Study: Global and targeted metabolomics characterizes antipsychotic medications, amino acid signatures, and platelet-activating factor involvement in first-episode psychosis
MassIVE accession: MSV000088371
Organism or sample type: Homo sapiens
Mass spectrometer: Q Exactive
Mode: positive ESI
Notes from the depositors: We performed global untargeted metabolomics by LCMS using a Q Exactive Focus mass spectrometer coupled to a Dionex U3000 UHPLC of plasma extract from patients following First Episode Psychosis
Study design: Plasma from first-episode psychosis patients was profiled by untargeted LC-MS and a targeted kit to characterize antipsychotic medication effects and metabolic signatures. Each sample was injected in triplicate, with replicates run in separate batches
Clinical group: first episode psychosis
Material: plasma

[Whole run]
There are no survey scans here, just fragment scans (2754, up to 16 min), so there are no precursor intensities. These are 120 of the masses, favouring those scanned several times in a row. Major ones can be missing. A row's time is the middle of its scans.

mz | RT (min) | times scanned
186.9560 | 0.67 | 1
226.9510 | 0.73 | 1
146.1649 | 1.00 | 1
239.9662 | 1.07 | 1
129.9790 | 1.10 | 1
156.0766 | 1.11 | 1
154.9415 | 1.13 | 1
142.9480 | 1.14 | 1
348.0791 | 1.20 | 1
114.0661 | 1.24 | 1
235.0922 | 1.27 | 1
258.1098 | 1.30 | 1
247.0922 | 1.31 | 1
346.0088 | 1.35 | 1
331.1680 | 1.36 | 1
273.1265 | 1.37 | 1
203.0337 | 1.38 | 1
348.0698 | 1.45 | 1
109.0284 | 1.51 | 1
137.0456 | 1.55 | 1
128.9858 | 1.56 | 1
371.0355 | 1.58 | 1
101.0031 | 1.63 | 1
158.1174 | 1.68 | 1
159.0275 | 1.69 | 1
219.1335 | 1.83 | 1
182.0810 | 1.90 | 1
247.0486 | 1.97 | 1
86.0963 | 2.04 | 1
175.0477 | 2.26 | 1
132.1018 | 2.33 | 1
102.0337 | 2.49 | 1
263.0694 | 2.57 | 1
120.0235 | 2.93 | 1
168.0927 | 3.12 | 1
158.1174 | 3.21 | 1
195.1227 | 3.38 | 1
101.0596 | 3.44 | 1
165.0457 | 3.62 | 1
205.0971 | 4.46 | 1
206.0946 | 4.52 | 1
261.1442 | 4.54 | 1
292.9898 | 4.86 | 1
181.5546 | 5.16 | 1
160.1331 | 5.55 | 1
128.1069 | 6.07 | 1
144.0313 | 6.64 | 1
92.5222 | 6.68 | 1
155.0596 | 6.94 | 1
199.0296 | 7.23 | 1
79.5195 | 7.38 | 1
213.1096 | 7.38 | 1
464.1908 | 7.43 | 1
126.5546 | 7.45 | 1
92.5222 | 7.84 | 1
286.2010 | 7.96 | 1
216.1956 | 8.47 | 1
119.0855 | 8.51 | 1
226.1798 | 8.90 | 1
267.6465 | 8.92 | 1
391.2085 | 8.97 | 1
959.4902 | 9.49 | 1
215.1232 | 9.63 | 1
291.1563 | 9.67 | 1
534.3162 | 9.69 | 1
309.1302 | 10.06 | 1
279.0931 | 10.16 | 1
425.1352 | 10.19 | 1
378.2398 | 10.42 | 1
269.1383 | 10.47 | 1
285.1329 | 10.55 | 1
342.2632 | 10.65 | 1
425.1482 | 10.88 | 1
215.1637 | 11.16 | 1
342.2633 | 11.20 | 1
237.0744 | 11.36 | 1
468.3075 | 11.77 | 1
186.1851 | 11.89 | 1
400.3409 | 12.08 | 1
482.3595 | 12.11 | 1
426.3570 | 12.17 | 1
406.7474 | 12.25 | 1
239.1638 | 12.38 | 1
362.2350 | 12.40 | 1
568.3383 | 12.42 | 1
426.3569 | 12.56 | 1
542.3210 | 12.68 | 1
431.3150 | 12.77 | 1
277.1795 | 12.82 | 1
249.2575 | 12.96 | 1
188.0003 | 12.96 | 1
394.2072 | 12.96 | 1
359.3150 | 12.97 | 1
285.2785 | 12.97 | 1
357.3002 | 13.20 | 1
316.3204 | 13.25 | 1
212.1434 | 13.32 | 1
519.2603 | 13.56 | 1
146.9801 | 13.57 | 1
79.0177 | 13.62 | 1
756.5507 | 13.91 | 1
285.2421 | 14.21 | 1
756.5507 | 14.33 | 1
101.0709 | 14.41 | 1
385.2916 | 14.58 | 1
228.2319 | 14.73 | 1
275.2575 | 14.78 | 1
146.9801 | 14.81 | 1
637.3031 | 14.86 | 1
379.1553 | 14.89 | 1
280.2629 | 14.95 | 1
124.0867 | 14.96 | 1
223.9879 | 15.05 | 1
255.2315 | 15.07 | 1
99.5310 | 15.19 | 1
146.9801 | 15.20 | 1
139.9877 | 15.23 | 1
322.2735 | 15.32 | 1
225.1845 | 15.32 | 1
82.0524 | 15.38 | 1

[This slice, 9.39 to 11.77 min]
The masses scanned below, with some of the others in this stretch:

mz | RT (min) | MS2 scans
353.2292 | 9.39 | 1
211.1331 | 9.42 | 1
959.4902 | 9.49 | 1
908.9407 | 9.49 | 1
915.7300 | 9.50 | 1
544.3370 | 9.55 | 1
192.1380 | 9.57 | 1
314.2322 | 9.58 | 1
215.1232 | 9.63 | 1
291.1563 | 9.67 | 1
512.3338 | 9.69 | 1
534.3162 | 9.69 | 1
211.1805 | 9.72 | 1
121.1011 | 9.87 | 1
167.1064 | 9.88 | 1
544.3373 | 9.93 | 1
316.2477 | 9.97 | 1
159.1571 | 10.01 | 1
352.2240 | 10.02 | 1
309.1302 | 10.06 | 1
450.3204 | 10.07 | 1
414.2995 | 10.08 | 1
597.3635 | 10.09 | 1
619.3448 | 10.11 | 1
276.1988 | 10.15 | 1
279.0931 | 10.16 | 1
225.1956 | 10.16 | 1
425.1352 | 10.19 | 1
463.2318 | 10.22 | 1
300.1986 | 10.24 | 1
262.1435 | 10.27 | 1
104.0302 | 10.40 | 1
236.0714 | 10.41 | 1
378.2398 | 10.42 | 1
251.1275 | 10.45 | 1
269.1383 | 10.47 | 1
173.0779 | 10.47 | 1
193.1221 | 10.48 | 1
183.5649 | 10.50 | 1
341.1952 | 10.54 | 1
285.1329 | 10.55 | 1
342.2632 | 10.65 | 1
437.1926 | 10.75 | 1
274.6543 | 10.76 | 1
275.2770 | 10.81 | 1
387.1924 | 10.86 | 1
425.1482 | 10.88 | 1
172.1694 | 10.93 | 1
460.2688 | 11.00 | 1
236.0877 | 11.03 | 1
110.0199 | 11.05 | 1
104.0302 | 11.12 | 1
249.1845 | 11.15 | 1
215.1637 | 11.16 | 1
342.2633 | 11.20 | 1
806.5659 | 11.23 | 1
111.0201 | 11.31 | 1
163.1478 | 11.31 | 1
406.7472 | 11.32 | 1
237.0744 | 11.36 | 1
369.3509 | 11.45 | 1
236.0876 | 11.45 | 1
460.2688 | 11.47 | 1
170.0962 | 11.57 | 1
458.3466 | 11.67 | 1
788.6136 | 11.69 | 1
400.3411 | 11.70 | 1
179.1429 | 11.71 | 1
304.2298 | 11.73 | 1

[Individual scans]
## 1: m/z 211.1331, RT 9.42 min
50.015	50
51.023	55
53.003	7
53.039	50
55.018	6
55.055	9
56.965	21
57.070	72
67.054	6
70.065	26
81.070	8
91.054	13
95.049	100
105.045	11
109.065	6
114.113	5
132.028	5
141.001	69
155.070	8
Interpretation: By mass alone: 155.070 C8H11O3+, 95.049 C6H7O+, 91.054 C7H7+, 81.070 C6H9+, 67.054 C5H7+, 57.070 C4H9+, 55.055 C4H7+, 55.018 C3H3O+, 53.039 C4H5+, 51.023 C4H3+. No confident formula. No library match.

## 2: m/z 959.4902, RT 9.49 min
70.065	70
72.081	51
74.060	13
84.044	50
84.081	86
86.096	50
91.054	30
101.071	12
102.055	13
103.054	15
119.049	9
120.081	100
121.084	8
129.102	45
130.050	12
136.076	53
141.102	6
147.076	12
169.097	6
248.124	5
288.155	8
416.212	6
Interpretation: By mass alone: 169.097 C8H13N2O2+, 147.076 C5H11N2O3+, 141.102 C7H13N2O+, 136.076 C8H10NO+, 130.050 C5H8NO3+, 129.102 C6H13N2O+, 120.081 C8H10N+, 103.054 C8H7+, 102.055 C4H8NO2+, 101.071 C4H9N2O+, 91.054 C7H7+, 86.096 C5H12N+, 84.081 C5H10N+, 84.044 C4H6NO+, 74.060 C3H8NO+, 72.081 C4H10N+, 70.065 C4H8N+. No confident formula. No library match.

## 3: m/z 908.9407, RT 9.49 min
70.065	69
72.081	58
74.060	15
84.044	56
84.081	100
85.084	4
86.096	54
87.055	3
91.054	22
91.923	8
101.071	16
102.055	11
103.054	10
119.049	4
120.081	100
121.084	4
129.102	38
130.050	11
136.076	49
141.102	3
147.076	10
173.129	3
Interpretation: By mass alone: 147.076 C5H11N2O3+, 136.076 C8H10NO+, 130.050 C5H8NO3+, 129.102 C6H13N2O+, 120.081 C8H10N+, 103.054 C8H7+, 102.055 C4H8NO2+, 101.071 C4H9N2O+, 91.054 C7H7+, 86.096 C5H12N+, 84.081 C5H10N+, 84.044 C4H6NO+, 74.060 C3H8NO+, 72.081 C4H10N+, 70.065 C4H8N+. No confident formula. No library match.

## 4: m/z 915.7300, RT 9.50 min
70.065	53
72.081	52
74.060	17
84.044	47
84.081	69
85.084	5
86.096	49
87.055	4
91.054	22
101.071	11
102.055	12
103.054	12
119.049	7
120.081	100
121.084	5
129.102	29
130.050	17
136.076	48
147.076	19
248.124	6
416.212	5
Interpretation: By mass alone: 147.076 C5H11N2O3+, 136.076 C8H10NO+, 130.050 C5H8NO3+, 129.102 C6H13N2O+, 120.081 C8H10N+, 103.054 C8H7+, 102.055 C4H8NO2+, 101.071 C4H9N2O+, 91.054 C7H7+, 86.096 C5H12N+, 84.081 C5H10N+, 84.044 C4H6NO+, 74.060 C3H8NO+, 72.081 C4H10N+, 70.065 C4H8N+. No confident formula. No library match.

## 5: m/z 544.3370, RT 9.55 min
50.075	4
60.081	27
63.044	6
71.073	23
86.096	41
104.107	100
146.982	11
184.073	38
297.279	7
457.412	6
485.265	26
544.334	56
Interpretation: Mass differences fit C3H9N to 485.265. Candidate ion formulas, none certain: C26H52NNaO7P+, score 0.76; C30H46N3O6+, score 0.24. Top candidate: [M+Na]+ of C26H52NO7P. Assuming C26H52NNaO7P+: peaks explained: 485.265 C23H43NaO7P+, 297.279 C19H37O2+, 146.982 C2H5NaO4P+, 104.107 C5H14NO+, 86.096 C5H12N+, 63.044 C2H7O2+, 60.081 C3H10N+. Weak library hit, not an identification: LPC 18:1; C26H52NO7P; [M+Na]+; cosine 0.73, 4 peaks.

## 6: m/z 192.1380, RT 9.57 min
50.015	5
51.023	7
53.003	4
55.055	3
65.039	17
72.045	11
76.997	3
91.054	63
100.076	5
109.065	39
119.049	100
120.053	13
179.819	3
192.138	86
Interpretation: Level 2: DEET | C12H17NO | [M+H]+ | c1c(C)cccc1C(=O)N(CC)CC.
Peak assignments: m/z 192.138 precursor | m/z 119.049 C8H7O+ (piece *C(=O)c1cccc(C)c1) | m/z 109.065 C7H9O+ (C5H9N lost) | m/z 100.076 C5H10NO+ (piece *C(=O)N(CC)CC) | m/z 91.054 C7H7+ (piece *c1cccc(C)c1) | m/z 72.045 C3H6NO+ (C9H12 lost) | m/z 65.039 C5H5+ (C7H13NO lost)

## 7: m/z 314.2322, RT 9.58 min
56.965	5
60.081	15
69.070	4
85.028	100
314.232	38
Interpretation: [M+H]+ of CAR 10:1, C17H31NO4 (rule-based lipid annotation).
Peak assignments: m/z 314.232 precursor | m/z 85.028 C4H5O2+ | m/z 69.070 C5H9+ | m/z 60.081 C3H10N+

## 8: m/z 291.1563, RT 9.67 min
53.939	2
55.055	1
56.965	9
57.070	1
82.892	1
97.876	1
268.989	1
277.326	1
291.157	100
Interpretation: By mass alone: 57.070 C4H9+, 55.055 C4H7+. No confident formula. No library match.

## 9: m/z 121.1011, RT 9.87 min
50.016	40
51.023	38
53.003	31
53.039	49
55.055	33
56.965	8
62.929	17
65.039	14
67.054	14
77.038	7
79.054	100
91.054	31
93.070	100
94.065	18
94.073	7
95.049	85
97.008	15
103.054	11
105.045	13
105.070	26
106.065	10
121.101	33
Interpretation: The ion is C9H13+.
Ranked candidates for C9H14O [M+H-H2O]+: 5-prop-1-en-2-ylcyclohex-2-en-1-ol, C=C(C)C1CC=CC(O)C1: 8% | cyclonona-2,6-dien-1-ol, OC1C=CCCC=CCC1: 5% | 2,6-dimethylhept-5-en-3-yn-2-ol, CC(C)=CC#CC(C)(C)O: 5% | 2-methylocta-3,5,7-trien-2-ol, C=CC=CC=CC(C)(C)O: 5% | nona-3,5,7-trien-2-ol, CC=CC=CC=CC(C)O: 5% | none of these: 72%
Peak assignments: m/z 121.101 precursor | m/z 105.070 C8H9+ (CH4 lost) | m/z 93.070 C7H9+ (C2H4 lost) | m/z 91.054 C7H7+ (C2H6 lost) | m/z 79.054 C6H7+ (C3H6 lost) | m/z 77.038 C6H5+ (C3H8 lost) | m/z 67.054 C5H7+ (C4H6 lost) | m/z 65.039 C5H5+ (C4H8 lost) | m/z 55.055 C4H7+ (C5H6 lost) | m/z 53.039 C4H5+ (C5H8 lost) | m/z 51.023 C4H3+ (C5H10 lost) | m/z 50.016 C4H2+•

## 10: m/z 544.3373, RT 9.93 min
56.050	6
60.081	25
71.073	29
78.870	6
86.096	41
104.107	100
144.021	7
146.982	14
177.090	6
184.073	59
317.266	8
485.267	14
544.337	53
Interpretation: [M+H]+ of LPC 20:4, C28H50NO7P.
Peak assignments: m/z 544.337 precursor | m/z 485.267 C25H42O7P+ (C3H9N lost) | m/z 184.073 C5H15NO4P+ | m/z 104.107 C5H14NO+ | m/z 86.096 C5H12N+ | m/z 60.081 C3H10N+ | m/z 56.050 C3H6N+

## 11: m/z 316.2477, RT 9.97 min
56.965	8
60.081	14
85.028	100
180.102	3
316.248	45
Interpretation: Fragments are those of a acylcarnitine. Mass fits CAR 10:0, C17H33NO4, as [M+H]+.
Peak assignments: m/z 316.248 precursor | m/z 85.028 C4H5O2+ | m/z 60.081 C3H10N+

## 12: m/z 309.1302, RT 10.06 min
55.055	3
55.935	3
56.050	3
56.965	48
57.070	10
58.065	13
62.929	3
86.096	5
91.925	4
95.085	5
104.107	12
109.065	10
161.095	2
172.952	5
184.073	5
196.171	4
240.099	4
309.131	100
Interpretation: By mass alone: 109.065 C7H9O+, 104.107 C5H14NO+, 95.085 C7H11+, 86.096 C5H12N+, 58.065 C3H8N+, 57.070 C4H9+, 56.050 C3H6N+, 55.055 C4H7+. No confident formula. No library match.

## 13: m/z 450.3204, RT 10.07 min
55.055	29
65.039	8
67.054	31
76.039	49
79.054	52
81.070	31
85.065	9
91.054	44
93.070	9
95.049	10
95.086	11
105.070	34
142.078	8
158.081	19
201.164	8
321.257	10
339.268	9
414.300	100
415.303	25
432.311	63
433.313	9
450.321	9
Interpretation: The ion is C26H44NO5+.
Peak assignments: m/z 450.321 precursor | m/z 432.311 C26H42NO4+ (H2O lost) | m/z 414.300 C26H40NO3+ (2 H2O lost) | m/z 339.268 C24H35O+ | m/z 321.257 C24H33+ | m/z 201.164 C15H21+ | m/z 158.081 C7H12NO3+ | m/z 105.070 C8H9+ | m/z 95.086 C7H11+ | m/z 95.049 C6H7O+ | m/z 93.070 C7H9+ | m/z 91.054 C7H7+ | m/z 85.065 C5H9O+ | m/z 81.070 C6H9+ | m/z 79.054 C6H7+ | m/z 76.039 C2H6NO2+ | m/z 67.054 C5H7+ | m/z 65.039 C5H5+ | m/z 55.055 C4H7+

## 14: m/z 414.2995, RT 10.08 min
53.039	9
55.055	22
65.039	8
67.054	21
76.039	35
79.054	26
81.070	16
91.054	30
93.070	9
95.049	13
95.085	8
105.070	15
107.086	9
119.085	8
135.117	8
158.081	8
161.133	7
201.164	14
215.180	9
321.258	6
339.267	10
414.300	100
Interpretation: The ion is C26H40NO3+.
Peak assignments: m/z 414.300 precursor | m/z 339.267 C24H35O+ (C2H5NO2 lost) | m/z 321.258 C24H33+ (C2H7NO3 lost) | m/z 215.180 C16H23+ (C10H17NO3 lost) | m/z 201.164 C15H21+ | m/z 161.133 C12H17+ | m/z 158.081 C7H12NO3+ | m/z 135.117 C10H15+ | m/z 119.085 C9H11+ | m/z 107.086 C8H11+ | m/z 105.070 C8H9+ | m/z 95.085 C7H11+ | m/z 95.049 C6H7O+ | m/z 93.070 C7H9+ | m/z 91.054 C7H7+ | m/z 81.070 C6H9+ | m/z 79.054 C6H7+ | m/z 76.039 C2H6NO2+ | m/z 67.054 C5H7+ | m/z 65.039 C5H5+ | m/z 55.055 C4H7+ | m/z 53.039 C4H5+

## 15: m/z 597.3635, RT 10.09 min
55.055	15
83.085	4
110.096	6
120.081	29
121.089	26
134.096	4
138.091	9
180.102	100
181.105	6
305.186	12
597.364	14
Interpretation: Likely Stercobilinogen, CCC1C(=O)NC(Cc2[nH]c(Cc3[nH]c(CC4NC(=O)C(C)C4CC)c(C)c3CCC(=O)O)c(CCC(=O)O)c2C)C1C (C33H48N4O6, [M+H]+). This ion alone may not settle the call.
Peak assignments: m/z 597.364 precursor | m/z 305.186 C17H25N2O3+ | m/z 180.102 C10H14NO2+ | m/z 138.091 C8H12NO+ | m/z 134.096 C9H12N+ | m/z 121.089 C8H11N+• | m/z 120.081 C8H10N+ | m/z 110.096 C7H12N+ | m/z 83.085 C6H11+ | m/z 55.055 C4H7+

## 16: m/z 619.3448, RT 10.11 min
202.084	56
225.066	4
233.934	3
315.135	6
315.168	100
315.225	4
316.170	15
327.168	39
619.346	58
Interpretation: Elutes with scan 15, and together they fit one molecule, C33H48N4O6, as [M+H]+ there and [M+Na]+ here. Likely Stercobilinogen, CCC1C(=O)NC(Cc2[nH]c(Cc3[nH]c(CC4NC(=O)C(C)C4CC)c(C)c3CCC(=O)O)c(CCC(=O)O)c2C)C1C (C33H48N4O6, [M+Na]+).
Ranked candidates for C33H48N4O6 [M+Na]+: Stercobilinogen, CCC1C(=O)NC(Cc2[nH]c(Cc3[nH]c(CC4NC(=O)C(C)C4CC)c(C)c3CCC(=O)O)c(CCC(=O)O)c2C)C1C: 75% | none of these: 25%
Peak assignments: m/z 619.346 precursor | m/z 327.168 C17H24N2NaO3+ | m/z 315.168 C16H24N2NaO3+ | m/z 202.084 C10H13NNaO2+

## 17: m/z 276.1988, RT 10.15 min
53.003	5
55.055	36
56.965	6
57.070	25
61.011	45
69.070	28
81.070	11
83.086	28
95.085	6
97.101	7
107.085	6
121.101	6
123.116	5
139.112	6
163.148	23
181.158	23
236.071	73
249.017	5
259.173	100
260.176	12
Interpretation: Tentative composition C14H30NO2S+.
Ranked candidates for C14H26O2S [M+NH4]+: CCCCCCCCCC1CC(=O)OCCS1 (in silico): 16% | none of these: 84%
Peak assignments: m/z 259.173 C14H27O2S+ (NH3 lost) | m/z 181.158 C12H21O+ | m/z 163.148 C12H19+ | m/z 139.112 C9H15O+ | m/z 123.116 C9H15+ | m/z 121.101 C9H13+ | m/z 107.085 C8H11+ | m/z 97.101 C7H13+ (C7H17NO2S lost) | m/z 95.085 C7H11+ | m/z 83.086 C6H11+ (C8H19NO2S lost) | m/z 81.070 C6H9+ | m/z 69.070 C5H9+ | m/z 61.011 C2H5S+ | m/z 57.070 C4H9+ | m/z 55.055 C4H7+ | m/z 53.003 C3HO+

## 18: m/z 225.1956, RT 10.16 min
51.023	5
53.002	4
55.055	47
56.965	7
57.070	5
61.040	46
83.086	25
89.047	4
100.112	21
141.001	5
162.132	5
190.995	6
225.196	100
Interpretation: Likely Dicyclohexylurea, O=C(NC1CCCCC1)NC1CCCCC1 (C13H24N2O, [M+H]+). Likely class: Organic carbonic acids and derivatives.
Ranked candidates for C13H24N2O [M+H]+: Dicyclohexylurea, O=C(NC1CCCCC1)NC1CCCCC1: 83% | none of these: 17%
Peak assignments: m/z 225.196 precursor | m/z 100.112 C6H14N+ (piece *NC1CCCCC1) | m/z 83.086 C6H11+ (piece *C1CCCCC1) | m/z 57.070 C4H9+ (C9H16N2O lost) | m/z 55.055 C4H7+ (C9H18N2O lost) | m/z 53.002 C3HO+ (C10H24N2 lost) | m/z 51.023 C4H3+ (C9H22N2O lost)

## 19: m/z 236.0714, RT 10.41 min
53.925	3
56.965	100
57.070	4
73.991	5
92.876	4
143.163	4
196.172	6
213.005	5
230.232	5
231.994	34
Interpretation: Reads as calcium adduct ion (CaC12H15NNa+).

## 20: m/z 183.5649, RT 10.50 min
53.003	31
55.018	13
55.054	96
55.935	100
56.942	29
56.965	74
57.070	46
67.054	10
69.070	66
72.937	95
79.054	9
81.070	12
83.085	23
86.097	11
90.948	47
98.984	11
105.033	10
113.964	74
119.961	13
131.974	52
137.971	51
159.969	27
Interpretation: No confident formula. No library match.

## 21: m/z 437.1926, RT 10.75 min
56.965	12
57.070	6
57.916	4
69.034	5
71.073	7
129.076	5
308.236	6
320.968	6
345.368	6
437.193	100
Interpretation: Tentative composition C24H30NaO6+. This scan alone may not settle the call.

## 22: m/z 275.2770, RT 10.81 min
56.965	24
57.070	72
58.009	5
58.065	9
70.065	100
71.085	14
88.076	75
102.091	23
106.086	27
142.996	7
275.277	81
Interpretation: Tentative composition C16H36NO2+. What was isolated is the M+1 isotope of that ion.

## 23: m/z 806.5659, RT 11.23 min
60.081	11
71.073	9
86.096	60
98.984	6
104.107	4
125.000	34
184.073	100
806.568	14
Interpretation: Probably PC 38:6, C46H80NO8P, as [M+H]+.
Peak assignments: m/z 806.568 precursor | m/z 184.073 C5H15NO4P+ | m/z 125.000 C2H6O4P+ | m/z 98.984 H4O4P+ | m/z 86.096 C5H12N+ | m/z 60.081 C3H10N+

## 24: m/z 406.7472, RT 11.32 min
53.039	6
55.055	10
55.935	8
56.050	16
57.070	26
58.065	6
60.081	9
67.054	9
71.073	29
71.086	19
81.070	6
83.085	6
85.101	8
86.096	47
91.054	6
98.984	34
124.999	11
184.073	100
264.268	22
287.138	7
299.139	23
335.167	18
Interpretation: By mass alone: 91.054 C7H7+, 86.096 C5H12N+, 85.101 C6H13+, 83.085 C6H11+, 81.070 C6H9+, 71.086 C5H11+, 67.054 C5H7+, 60.081 C3H10N+, 58.065 C3H8N+, 57.070 C4H9+, 56.050 C3H6N+, 55.055 C4H7+, 53.039 C4H5+. No confident formula. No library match.

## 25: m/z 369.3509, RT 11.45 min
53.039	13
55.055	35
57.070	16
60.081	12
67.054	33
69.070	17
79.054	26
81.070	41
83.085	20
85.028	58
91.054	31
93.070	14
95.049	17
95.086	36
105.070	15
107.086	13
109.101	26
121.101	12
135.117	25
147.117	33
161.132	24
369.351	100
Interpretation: The ion is C27H45+. Likely class: Steroids and steroid derivatives.
Ranked candidates: Cholestan-3-One, CC(C)CCCC(C)C1CCC2C3CCC4CC(=O)CCC4(C)C3CCC12C as [M+H-H2O]+: 18% | 5-beta-cholestan-3-beta,6-beta-diol, CC(C)CCCC(C)C1CCC2C3CC(O)C4CC(O)CCC4(C)C3CCC12C as [M+H-2H2O]+: 7% | 5beta-cholestane-3alpha,7alpha-diol, CC(C)CCCC(C)C1CCC2C3C(O)CC4CC(O)CCC4(C)C3CCC12C as [M+H-2H2O]+: 6% | 5alpha-Hydroxycholesterol, CC(C)CCCC(C)C1CCC2C3CCC4(O)CC(O)CCC4(C)C3CCC12C as [M+H-2H2O]+: 6% | CC(C)CCCC(C)C1CCC2C3CCC4CC(O)CC(O)C4(C)C3CCC12C as [M+H-2H2O]+: 5% | none of these: 58%
Peak assignments: m/z 369.351 precursor | m/z 161.132 C12H17+ | m/z 147.117 C11H15+ | m/z 135.117 C10H15+ | m/z 121.101 C9H13+ | m/z 109.101 C8H13+ | m/z 107.086 C8H11+ | m/z 105.070 C8H9+ | m/z 95.086 C7H11+ | m/z 93.070 C7H9+ | m/z 91.054 C7H7+ | m/z 83.085 C6H11+ | m/z 81.070 C6H9+ | m/z 79.054 C6H7+ | m/z 69.070 C5H9+ | m/z 67.054 C5H7+ | m/z 57.070 C4H9+ | m/z 55.055 C4H7+ | m/z 53.039 C4H5+

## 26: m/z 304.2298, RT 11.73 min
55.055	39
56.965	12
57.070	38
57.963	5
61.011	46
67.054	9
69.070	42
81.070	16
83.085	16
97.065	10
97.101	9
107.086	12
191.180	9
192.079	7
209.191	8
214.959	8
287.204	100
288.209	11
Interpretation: Tentative composition C16H34NO2S+.
Peak assignments: m/z 287.204 C16H31O2S+ (NH3 lost) | m/z 209.191 C14H25O+ | m/z 191.180 C14H23+ | m/z 107.086 C8H11+ | m/z 97.101 C7H13+ | m/z 97.065 C6H9O+ | m/z 83.085 C6H11+ | m/z 81.070 C6H9+ | m/z 69.070 C5H9+ | m/z 67.054 C5H7+ | m/z 61.011 C2H5S+ | m/z 57.070 C4H9+ | m/z 55.055 C4H7+

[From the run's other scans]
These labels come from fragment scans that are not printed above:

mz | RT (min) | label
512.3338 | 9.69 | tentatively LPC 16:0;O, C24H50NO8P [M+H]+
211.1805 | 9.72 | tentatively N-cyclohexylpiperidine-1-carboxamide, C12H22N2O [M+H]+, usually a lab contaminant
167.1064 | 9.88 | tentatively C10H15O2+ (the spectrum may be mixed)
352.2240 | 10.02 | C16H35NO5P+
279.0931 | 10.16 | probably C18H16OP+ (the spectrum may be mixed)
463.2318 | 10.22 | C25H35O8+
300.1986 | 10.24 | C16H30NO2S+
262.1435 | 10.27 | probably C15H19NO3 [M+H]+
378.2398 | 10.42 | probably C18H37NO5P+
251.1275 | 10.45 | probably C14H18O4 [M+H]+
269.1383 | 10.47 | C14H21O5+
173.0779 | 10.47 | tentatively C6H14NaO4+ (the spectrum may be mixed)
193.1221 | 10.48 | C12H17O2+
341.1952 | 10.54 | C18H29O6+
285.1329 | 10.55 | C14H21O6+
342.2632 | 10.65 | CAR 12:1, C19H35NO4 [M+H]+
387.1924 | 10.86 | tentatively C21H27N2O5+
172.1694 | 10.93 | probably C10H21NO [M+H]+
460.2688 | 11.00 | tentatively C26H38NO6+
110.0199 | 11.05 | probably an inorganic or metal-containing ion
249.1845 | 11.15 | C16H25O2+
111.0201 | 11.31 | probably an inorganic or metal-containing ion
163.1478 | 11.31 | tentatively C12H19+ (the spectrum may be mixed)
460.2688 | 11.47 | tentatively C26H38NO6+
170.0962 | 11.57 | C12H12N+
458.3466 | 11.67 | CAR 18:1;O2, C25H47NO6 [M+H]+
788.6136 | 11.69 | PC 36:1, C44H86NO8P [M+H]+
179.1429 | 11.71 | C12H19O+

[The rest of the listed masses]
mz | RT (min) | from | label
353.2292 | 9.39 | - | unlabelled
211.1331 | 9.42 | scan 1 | unlabelled
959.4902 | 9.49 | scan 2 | unlabelled
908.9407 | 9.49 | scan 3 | unlabelled
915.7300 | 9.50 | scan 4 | unlabelled
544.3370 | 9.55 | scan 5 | unlabelled
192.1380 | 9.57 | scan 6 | putatively DEET, C12H17NO [M+H]+
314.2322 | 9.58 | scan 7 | CAR 10:1, C17H31NO4 [M+H]+
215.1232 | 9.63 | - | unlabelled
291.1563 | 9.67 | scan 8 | unlabelled
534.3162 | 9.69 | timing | probably [M+Na]+ of the molecule that gives 512.3338 (tentatively LPC 16:0;O)
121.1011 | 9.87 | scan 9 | C9H13+
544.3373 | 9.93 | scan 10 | LPC 20:4, C28H50NO7P [M+H]+
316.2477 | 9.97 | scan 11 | CAR 10:0, C17H33NO4 [M+H]+
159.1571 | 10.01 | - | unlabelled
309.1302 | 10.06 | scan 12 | unlabelled
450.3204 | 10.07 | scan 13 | C26H44NO5+
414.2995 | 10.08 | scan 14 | C26H40NO3+
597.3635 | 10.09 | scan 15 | likely Stercobilinogen, C33H48N4O6 [M+H]+
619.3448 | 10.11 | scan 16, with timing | probably [M+Na]+ of the molecule that gives 597.3635 (likely Stercobilinogen)
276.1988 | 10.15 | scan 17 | tentatively C14H30NO2S+
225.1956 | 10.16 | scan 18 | likely Dicyclohexylurea, C13H24N2O [M+H]+, usually a lab contaminant
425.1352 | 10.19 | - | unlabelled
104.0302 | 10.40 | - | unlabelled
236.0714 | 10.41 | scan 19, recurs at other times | probably a calcium adduct ion (perhaps background, or a peak's tail)
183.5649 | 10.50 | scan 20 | unlabelled
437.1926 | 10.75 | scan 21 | tentatively C24H30NaO6+
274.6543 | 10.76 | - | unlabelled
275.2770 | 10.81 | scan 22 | perhaps an isotope peak of C16H36NO2+
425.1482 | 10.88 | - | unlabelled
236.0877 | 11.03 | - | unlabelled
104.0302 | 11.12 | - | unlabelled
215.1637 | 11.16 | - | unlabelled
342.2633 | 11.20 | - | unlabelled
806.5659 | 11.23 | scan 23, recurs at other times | likely PC 38:6, C46H80NO8P [M+H]+ (perhaps background, or a peak's tail)
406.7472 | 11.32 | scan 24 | unlabelled
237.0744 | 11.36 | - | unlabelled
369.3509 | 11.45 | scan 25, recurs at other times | C27H45+ (perhaps background, or a peak's tail)
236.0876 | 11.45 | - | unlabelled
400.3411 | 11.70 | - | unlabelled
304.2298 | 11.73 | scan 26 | tentatively C16H34NO2S+

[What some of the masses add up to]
- At 9.69 min, 2 masses probably come from one molecule, tentatively LPC 16:0;O (C24H50NO8P): 512.3338 [M+H]+ and 534.3162 [M+Na]+.
- At 10.09 min, 2 masses probably come from one molecule, likely Stercobilinogen (C33H48N4O6): 597.3635 [M+H]+ and 619.3448 [M+Na]+.